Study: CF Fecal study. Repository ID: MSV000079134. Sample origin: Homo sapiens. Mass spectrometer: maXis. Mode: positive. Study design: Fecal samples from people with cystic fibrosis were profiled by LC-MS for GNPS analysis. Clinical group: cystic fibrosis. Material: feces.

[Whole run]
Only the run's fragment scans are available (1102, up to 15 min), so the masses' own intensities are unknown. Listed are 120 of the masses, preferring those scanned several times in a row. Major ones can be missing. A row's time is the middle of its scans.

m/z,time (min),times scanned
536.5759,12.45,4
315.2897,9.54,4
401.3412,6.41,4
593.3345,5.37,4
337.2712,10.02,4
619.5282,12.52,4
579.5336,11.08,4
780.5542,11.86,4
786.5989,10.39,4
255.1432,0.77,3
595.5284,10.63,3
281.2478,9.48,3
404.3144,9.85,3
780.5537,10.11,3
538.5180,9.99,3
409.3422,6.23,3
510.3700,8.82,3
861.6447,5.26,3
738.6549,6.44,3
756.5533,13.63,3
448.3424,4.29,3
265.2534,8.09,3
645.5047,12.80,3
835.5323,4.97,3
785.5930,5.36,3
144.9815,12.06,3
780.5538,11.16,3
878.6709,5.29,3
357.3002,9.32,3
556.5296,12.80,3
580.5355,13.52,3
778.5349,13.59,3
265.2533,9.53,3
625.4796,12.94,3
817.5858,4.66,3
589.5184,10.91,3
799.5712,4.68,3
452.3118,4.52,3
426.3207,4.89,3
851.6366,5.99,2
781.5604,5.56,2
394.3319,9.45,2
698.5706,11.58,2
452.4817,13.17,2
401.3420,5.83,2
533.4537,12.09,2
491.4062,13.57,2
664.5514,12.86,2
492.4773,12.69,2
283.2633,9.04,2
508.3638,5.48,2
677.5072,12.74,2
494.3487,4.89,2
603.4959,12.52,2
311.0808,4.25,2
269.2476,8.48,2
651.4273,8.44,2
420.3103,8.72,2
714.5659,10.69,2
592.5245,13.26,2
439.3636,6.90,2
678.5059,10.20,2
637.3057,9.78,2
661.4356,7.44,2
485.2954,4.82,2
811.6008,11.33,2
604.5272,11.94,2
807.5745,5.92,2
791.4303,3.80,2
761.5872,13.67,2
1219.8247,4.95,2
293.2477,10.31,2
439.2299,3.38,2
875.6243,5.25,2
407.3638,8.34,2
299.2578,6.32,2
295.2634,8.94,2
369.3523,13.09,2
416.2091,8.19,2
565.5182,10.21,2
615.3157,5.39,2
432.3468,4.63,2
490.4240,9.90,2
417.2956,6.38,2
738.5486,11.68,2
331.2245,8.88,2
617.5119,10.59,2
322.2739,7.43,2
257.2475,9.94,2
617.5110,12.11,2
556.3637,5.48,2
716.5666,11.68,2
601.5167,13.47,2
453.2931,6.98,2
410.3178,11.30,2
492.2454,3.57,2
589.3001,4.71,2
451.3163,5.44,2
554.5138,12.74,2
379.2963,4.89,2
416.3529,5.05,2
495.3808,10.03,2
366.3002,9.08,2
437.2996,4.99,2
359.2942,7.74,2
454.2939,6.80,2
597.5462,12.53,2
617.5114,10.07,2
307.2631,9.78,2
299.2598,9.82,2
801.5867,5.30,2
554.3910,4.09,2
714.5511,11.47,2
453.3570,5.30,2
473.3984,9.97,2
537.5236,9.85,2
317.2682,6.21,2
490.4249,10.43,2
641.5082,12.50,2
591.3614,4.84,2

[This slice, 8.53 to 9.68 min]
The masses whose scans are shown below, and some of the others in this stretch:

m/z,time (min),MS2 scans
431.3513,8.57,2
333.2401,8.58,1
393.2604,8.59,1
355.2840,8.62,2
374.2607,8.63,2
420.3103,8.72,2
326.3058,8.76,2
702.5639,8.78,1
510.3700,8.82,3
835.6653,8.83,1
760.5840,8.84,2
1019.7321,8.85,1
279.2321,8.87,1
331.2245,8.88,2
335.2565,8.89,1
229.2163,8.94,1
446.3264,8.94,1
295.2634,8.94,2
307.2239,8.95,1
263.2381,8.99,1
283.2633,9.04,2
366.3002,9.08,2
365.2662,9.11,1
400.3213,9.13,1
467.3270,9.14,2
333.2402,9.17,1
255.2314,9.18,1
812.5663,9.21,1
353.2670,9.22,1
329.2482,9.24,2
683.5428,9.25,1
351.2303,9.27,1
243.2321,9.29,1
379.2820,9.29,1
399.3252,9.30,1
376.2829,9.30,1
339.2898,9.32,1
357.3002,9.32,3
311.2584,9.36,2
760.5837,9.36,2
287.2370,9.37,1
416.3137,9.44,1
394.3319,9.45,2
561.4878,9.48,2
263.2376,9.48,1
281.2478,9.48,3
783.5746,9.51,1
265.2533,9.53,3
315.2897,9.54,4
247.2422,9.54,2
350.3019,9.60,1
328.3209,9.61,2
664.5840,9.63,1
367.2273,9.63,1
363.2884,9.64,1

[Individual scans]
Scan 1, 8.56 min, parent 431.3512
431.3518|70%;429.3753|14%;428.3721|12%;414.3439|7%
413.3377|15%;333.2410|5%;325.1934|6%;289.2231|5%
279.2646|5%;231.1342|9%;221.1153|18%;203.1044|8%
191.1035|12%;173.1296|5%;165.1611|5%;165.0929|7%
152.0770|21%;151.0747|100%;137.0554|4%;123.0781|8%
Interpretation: Ion C28H47O3+, likely [M+H]+ of C28H46O3; structure open. Estimated probability 0.79. Class: Prenol lipids. A better scan would help confirm this.
Possible structures for C28H46O3 [M+H]+ (probability):
Cc1c(O)cc2c(c1C)OC(C)(C(=O)CCC(C)CCCC(C)CCCC(C)C)CC2 (in silico) 0.07
Cc1c(O)cc2c(c1C)OC(C)(CCCC(C)CCCC(C)CCCC(C)C)CC2=O 0.04
other 0.89

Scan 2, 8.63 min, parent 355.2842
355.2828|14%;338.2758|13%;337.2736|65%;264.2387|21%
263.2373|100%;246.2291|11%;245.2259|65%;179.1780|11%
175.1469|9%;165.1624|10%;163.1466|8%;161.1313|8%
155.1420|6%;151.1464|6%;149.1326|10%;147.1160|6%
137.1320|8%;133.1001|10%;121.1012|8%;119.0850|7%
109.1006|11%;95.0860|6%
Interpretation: Assigned ions: 337.2736 C21H37O3+, 263.2373 C18H31O+. Ion C21H39O4+, likely [M+H]+ of C21H38O4; structure open. Estimated probability 0.97.

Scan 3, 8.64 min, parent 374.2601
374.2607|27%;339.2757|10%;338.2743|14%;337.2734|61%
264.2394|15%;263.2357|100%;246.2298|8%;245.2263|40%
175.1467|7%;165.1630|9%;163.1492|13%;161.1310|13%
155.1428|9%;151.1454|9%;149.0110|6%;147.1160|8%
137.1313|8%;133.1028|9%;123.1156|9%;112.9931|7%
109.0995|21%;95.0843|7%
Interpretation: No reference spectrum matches. Formula: undetermined. Fragments with one fitting formula: 165.1630 C12H21+, 155.1428 C10H19O+, 147.1160 C11H15+, 137.1313 C10H17+, 123.1156 C9H15+.

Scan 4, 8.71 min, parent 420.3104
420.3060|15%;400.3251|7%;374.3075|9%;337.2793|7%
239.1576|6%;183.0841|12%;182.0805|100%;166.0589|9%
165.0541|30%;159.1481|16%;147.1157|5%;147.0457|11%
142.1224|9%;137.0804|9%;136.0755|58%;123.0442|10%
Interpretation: Characteristic ions: 136.0755 tyrosine immonium. C25H41NO4, [M+H]+: Tyr-C16:0 or an isomer (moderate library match). CCCCCCCCCCCCCCCC(=O)NC(Cc1ccc(O)cc1)C(=O)O The spectrum does not place double bonds or branches.

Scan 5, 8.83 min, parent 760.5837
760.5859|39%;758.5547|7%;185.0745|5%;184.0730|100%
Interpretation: Ion C42H83NO8P+, likely [M+H]+ of C42H82NO8P; structure open. Estimated probability 0.98. Class: Glycerophospholipids.

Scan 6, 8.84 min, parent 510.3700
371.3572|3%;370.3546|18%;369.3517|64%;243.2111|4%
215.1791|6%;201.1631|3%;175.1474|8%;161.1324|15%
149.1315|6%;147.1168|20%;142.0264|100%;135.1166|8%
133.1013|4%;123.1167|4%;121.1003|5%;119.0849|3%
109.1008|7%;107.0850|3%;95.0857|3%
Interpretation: C29H52NO4P, [M+H]+, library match (level 2). SMILES CC(C)CCCC(C)C1CCC2C3CC=C4CC(OP(=O)(O)OCCN)CCC4(C)C3CCC12C

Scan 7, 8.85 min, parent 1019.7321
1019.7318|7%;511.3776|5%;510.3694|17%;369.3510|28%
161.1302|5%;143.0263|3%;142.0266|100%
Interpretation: Comes out with scan 6, and the two masses fit one molecule, C29H52NO4P, as [M+H]+ there and [2M+H]+ here. Tentatively CC(C)CCCC(C)C1CCC2C3CC=C4CC(OP(=O)(O)OCCN)CCC4(C)C3CCC12C or a related isomer (C29H52NO4P, [2M+H]+). Another ion of the same compound would help confirm this. Estimated probability 0.67.

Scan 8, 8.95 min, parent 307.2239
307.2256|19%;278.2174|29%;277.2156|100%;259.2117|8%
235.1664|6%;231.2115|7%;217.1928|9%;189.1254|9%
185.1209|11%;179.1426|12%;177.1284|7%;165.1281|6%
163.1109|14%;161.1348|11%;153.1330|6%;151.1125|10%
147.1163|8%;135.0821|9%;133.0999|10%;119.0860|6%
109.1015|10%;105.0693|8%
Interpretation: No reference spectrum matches. Formula: undetermined. Fragments with one fitting formula: 109.1015 C8H13+, 105.0693 C8H9+.

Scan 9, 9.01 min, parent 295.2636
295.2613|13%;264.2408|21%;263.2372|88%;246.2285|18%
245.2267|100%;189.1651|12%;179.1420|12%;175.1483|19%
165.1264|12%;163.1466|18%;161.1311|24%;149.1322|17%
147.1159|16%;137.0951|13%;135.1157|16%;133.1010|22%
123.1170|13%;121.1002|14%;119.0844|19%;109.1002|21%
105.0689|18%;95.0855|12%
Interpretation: Fragments: 263.2372 C18H31O+, 245.2267 C18H29+. Ion formula C19H35O2+; adduct and structure open. Estimated probability 1.00.

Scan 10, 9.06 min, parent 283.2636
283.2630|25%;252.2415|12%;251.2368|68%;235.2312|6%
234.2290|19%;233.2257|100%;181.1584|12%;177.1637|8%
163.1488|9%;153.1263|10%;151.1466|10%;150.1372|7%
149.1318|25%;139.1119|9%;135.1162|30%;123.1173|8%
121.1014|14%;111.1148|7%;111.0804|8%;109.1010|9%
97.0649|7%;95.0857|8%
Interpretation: Assigned product ions: 251.2368 C17H31O+, 233.2257 C17H29+, 149.1318 C11H17+, 135.1162 C10H15+. Tentatively the lipid FA 17:1 methyl ester (C18H34O2, [M+H]+). Estimated probability 0.53.

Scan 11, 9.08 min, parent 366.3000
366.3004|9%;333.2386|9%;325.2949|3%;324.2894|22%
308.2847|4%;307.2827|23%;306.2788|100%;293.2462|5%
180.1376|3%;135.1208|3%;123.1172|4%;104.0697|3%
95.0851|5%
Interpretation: Assigned product ions: 324.2894 C20H38NO2+, 306.2788 C20H36NO+, 293.2462 C19H33O2+, 123.1172 C9H15+, 95.0851 C7H11+. Ion C22H40NO3+, likely [M+H]+ of C22H39NO3; structure open. Estimated probability 0.91. Class: Fatty Acyls.
Possible structures for C22H39NO3 [M+H]+ (probability):
CCCCCC=CCC=CCCCCCCCC(=O)NCCOC(C)=O (in silico) 0.16
other 0.84

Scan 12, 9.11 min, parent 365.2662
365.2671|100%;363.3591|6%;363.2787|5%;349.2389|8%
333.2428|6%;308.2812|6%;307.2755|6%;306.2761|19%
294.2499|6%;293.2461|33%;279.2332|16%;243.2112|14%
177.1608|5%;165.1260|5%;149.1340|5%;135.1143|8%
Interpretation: Ion formula probably C20H38NaO4+. Another ion of the same compound would help confirm this.

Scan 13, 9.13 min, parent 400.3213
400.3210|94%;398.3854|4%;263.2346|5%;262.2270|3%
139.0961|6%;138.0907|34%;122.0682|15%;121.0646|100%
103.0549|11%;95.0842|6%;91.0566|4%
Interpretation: Ion C26H42NO2+, likely [M+H]+ of C26H41NO2; structure open. A better scan would help confirm this. Estimated probability 0.78.

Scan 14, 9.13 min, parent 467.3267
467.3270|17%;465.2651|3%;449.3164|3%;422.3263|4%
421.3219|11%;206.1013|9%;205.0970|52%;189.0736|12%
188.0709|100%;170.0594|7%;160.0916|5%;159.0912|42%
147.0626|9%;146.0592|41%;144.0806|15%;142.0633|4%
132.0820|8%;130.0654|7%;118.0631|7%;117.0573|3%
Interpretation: Assigned product ions: 205.0970 C11H13N2O2+, 188.0709 C11H10NO2+, 159.0912 C10H11N2+. [M+H]+ of FA 18:2 amide of tryptophan, C29H42N2O3; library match, given at the level the spectrum supports.

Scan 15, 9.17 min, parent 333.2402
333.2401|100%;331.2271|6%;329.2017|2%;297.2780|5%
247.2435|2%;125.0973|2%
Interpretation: Ion formula C19H34NaO3+; adduct and structure open. Another ion of the same compound would help confirm this.

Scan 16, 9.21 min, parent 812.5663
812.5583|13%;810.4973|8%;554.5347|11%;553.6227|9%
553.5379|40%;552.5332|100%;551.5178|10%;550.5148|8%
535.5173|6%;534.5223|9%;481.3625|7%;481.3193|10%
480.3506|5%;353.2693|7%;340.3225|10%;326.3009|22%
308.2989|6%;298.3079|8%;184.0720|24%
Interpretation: Fragments: 552.5332 C35H70NO3+, 551.5178 C39H67O+, 550.5148 C35H68NO3+, 534.5223 C35H68NO2+, 481.3625 C25H54O6P+, 184.0720 C5H15NO4P+. Ion C41H83NO12P+, likely [M+H]+ of C41H82NO12P; structure open. Estimated probability 0.81.

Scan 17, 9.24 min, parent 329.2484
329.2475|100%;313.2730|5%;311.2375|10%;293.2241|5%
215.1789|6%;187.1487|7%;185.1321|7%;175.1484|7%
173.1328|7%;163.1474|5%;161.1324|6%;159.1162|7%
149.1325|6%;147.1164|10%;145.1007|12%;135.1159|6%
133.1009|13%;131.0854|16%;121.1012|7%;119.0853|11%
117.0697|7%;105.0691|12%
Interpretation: Assigned product ions: 133.1009 C10H13+, 131.0854 C10H11+. Ion formula C22H33O2+; adduct and structure open. Estimated probability 1.00.

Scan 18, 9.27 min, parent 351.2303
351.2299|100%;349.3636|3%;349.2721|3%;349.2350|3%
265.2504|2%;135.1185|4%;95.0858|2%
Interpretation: Ion formula probably C19H36KO3+. Another ion of the same compound would help confirm this.

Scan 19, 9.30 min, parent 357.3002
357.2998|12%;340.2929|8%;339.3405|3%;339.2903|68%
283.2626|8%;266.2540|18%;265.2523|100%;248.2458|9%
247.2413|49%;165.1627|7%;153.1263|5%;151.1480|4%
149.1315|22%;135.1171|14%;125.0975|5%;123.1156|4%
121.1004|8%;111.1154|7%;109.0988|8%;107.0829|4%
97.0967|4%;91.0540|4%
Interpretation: Peaks explained: 339.2903 C21H39O3+, 265.2523 C18H33O+, 247.2413 C18H31+, 149.1315 C11H17+. Tentative: MG 18:1 (C21H40O4, [M+H]+).

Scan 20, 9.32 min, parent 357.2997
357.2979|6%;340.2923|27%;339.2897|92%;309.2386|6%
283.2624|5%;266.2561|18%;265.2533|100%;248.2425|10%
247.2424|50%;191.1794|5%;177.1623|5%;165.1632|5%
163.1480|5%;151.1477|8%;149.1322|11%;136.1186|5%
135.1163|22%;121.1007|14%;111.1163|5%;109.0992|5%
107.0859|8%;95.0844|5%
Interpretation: Neutral losses: H2O (water) to 339.2897. C21H40O4, [M+H]+: MG 18:1 or an isomer (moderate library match).

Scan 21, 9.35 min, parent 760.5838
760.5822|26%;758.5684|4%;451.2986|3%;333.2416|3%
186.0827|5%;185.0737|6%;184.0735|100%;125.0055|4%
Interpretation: Level 3: PC 34:1 | C42H82NO8P | [M+H]+.

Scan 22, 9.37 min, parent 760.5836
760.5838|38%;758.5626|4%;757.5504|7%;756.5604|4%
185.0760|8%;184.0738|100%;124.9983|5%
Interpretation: Lipid: PC 34:1 (C42H82NO8P, [M+H]+).

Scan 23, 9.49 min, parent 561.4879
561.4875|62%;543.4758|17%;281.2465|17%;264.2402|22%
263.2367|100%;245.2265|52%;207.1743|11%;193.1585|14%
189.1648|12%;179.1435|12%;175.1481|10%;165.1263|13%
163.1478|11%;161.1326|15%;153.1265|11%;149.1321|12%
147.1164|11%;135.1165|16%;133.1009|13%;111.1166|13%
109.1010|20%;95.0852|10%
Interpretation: Peaks explained: 281.2465 C18H33O2+, 263.2367 C18H31O+, 245.2265 C18H29+, 109.1010 C8H13+. Ion formula C36H65O4+; adduct and structure open. Estimated probability 1.00.

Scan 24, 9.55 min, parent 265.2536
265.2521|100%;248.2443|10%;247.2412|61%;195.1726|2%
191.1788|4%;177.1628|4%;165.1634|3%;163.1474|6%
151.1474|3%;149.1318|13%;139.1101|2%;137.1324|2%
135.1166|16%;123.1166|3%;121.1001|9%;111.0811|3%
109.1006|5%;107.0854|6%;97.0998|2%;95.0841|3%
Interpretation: Ion formula C18H33O+; adduct and structure open. Estimated probability 1.00.

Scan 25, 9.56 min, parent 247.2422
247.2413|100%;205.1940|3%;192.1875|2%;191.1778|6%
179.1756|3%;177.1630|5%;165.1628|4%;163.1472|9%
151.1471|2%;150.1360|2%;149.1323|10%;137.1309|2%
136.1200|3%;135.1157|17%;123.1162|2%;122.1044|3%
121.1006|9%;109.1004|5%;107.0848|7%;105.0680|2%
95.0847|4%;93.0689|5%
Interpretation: Assigned product ions: 163.1472 C12H19+, 149.1323 C11H17+, 135.1157 C10H15+, 121.1006 C9H13+, 109.1004 C8H13+, 107.0848 C8H11+. Ion formula C18H31+; adduct and structure open. Estimated probability 1.00.

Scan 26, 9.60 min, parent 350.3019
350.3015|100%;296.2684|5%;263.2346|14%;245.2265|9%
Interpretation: Tentatively NAE 18:0, CCCCCCCCCCCCCCCCCC(=O)NCCO or a related isomer (C20H41NO2, [M+Na]+). Another ion of the same compound would help confirm this. Estimated probability 0.61.

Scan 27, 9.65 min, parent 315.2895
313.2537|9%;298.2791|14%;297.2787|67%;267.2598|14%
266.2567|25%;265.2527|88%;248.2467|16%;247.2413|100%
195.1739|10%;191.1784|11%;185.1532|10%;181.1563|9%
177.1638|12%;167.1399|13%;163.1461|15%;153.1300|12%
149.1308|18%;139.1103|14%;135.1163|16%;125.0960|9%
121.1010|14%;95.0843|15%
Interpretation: Ion formula C19H39O3+; adduct and structure open. Another ion of the same compound would help confirm this. Estimated probability 0.97.

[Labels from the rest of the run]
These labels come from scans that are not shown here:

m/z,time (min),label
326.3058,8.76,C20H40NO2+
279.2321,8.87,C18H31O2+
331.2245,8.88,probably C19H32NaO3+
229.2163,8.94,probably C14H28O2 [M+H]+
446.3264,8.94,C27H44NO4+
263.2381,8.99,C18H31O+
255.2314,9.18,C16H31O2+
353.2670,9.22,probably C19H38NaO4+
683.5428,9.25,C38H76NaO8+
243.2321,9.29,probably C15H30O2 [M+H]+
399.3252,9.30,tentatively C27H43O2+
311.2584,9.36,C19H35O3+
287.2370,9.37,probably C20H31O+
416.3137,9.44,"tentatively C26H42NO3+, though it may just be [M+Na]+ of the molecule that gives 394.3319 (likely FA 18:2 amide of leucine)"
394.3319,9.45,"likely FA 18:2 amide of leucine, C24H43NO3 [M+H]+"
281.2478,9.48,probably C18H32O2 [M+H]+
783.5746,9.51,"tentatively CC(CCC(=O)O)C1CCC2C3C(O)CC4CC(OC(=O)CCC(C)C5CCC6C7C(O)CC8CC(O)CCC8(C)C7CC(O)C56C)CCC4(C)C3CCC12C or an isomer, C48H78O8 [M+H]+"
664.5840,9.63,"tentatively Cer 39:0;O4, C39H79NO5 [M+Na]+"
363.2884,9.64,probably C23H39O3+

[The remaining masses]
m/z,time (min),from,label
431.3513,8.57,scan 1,probably C28H46O3 [M+H]+
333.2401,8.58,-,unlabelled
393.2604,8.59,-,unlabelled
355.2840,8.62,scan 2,probably C21H38O4 [M+H]+
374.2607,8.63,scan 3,unlabelled
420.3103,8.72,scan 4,"tentatively Tyr-C16:0 or an isomer, C25H41NO4 [M+H]+"
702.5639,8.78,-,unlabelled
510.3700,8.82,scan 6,"putatively CC(C)CCCC(C)C1CCC2C3CC=C4CC(OP(=O)(O)OCCN)CCC4(C)C3CCC12C, C29H52NO4P [M+H]+"
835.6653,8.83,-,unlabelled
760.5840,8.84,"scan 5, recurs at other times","probably C42H82NO8P [M+H]+ (perhaps background, or a peak's tail)"
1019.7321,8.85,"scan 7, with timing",probably [2M+H]+ of the molecule that gives 510.3700 (C29H52NO4P)
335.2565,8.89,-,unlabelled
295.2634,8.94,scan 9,C19H35O2+
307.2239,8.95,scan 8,unlabelled
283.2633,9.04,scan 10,"tentatively FA 17:1 methyl ester, C18H34O2 [M+H]+"
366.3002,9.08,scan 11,probably C22H39NO3 [M+H]+
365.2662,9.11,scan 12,tentatively C20H38NaO4+
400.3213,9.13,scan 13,probably C26H41NO2 [M+H]+
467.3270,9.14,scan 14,"putatively FA 18:2 amide of tryptophan, C29H42N2O3 [M+H]+"
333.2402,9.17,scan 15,probably C19H34NaO3+
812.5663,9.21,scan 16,probably C41H82NO12P [M+H]+
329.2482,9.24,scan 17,C22H33O2+
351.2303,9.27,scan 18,tentatively C19H36KO3+
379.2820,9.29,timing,probably [M+Na]+ of the molecule that gives 357.3002 (tentatively MG 18:1 or an isomer)
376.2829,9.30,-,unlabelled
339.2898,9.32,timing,probably [M+H-H2O]+ of the molecule that gives 357.3002 (tentatively MG 18:1 or an isomer)
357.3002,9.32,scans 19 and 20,"tentatively MG 18:1 or an isomer, C21H40O4 [M+H]+"
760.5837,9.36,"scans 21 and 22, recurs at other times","PC 34:1, C42H82NO8P [M+H]+ (perhaps background, or a peak's tail)"
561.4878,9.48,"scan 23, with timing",probably [2M+H]+ of the molecule that gives 281.2478 (C18H32O2)
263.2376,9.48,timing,probably [M+H-H2O]+ of the molecule that gives 281.2478 (C18H32O2)
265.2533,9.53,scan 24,C18H33O+
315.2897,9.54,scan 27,probably C19H39O3+
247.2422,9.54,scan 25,C18H31+
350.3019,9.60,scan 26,"tentatively NAE 18:0 or an isomer, C20H41NO2 [M+Na]+"
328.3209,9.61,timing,probably [M+H]+ of the molecule that gives 350.3019 (tentatively NAE 18:0 or an isomer)
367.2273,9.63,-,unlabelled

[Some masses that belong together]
- At 8.82 min, 2 masses probably come from one molecule, putatively CC(C)CCCC(C)C1CCC2C3CC=C4CC(OP(=O)(O)OCCN)CCC4(C)C3CCC12C (C29H52NO4P): 510.3700 [M+H]+ and 1019.7321 [2M+H]+.
- At 9.32 min, 3 masses probably come from one molecule, tentatively MG 18:1 or an isomer (C21H40O4): 357.3002 [M+H]+, 379.2820 [M+Na]+ and 339.2898 [M+H-H2O]+.
- At 9.48 min, 3 masses probably come from one molecule, C18H32O2: 281.2478 [M+H]+, 263.2376 [M+H-H2O]+ and 561.4878 [2M+H]+.
- At 9.60 min, 2 masses probably come from one molecule, tentatively NAE 18:0 or an isomer (C20H41NO2): 350.3019 [M+Na]+ and 328.3209 [M+H]+.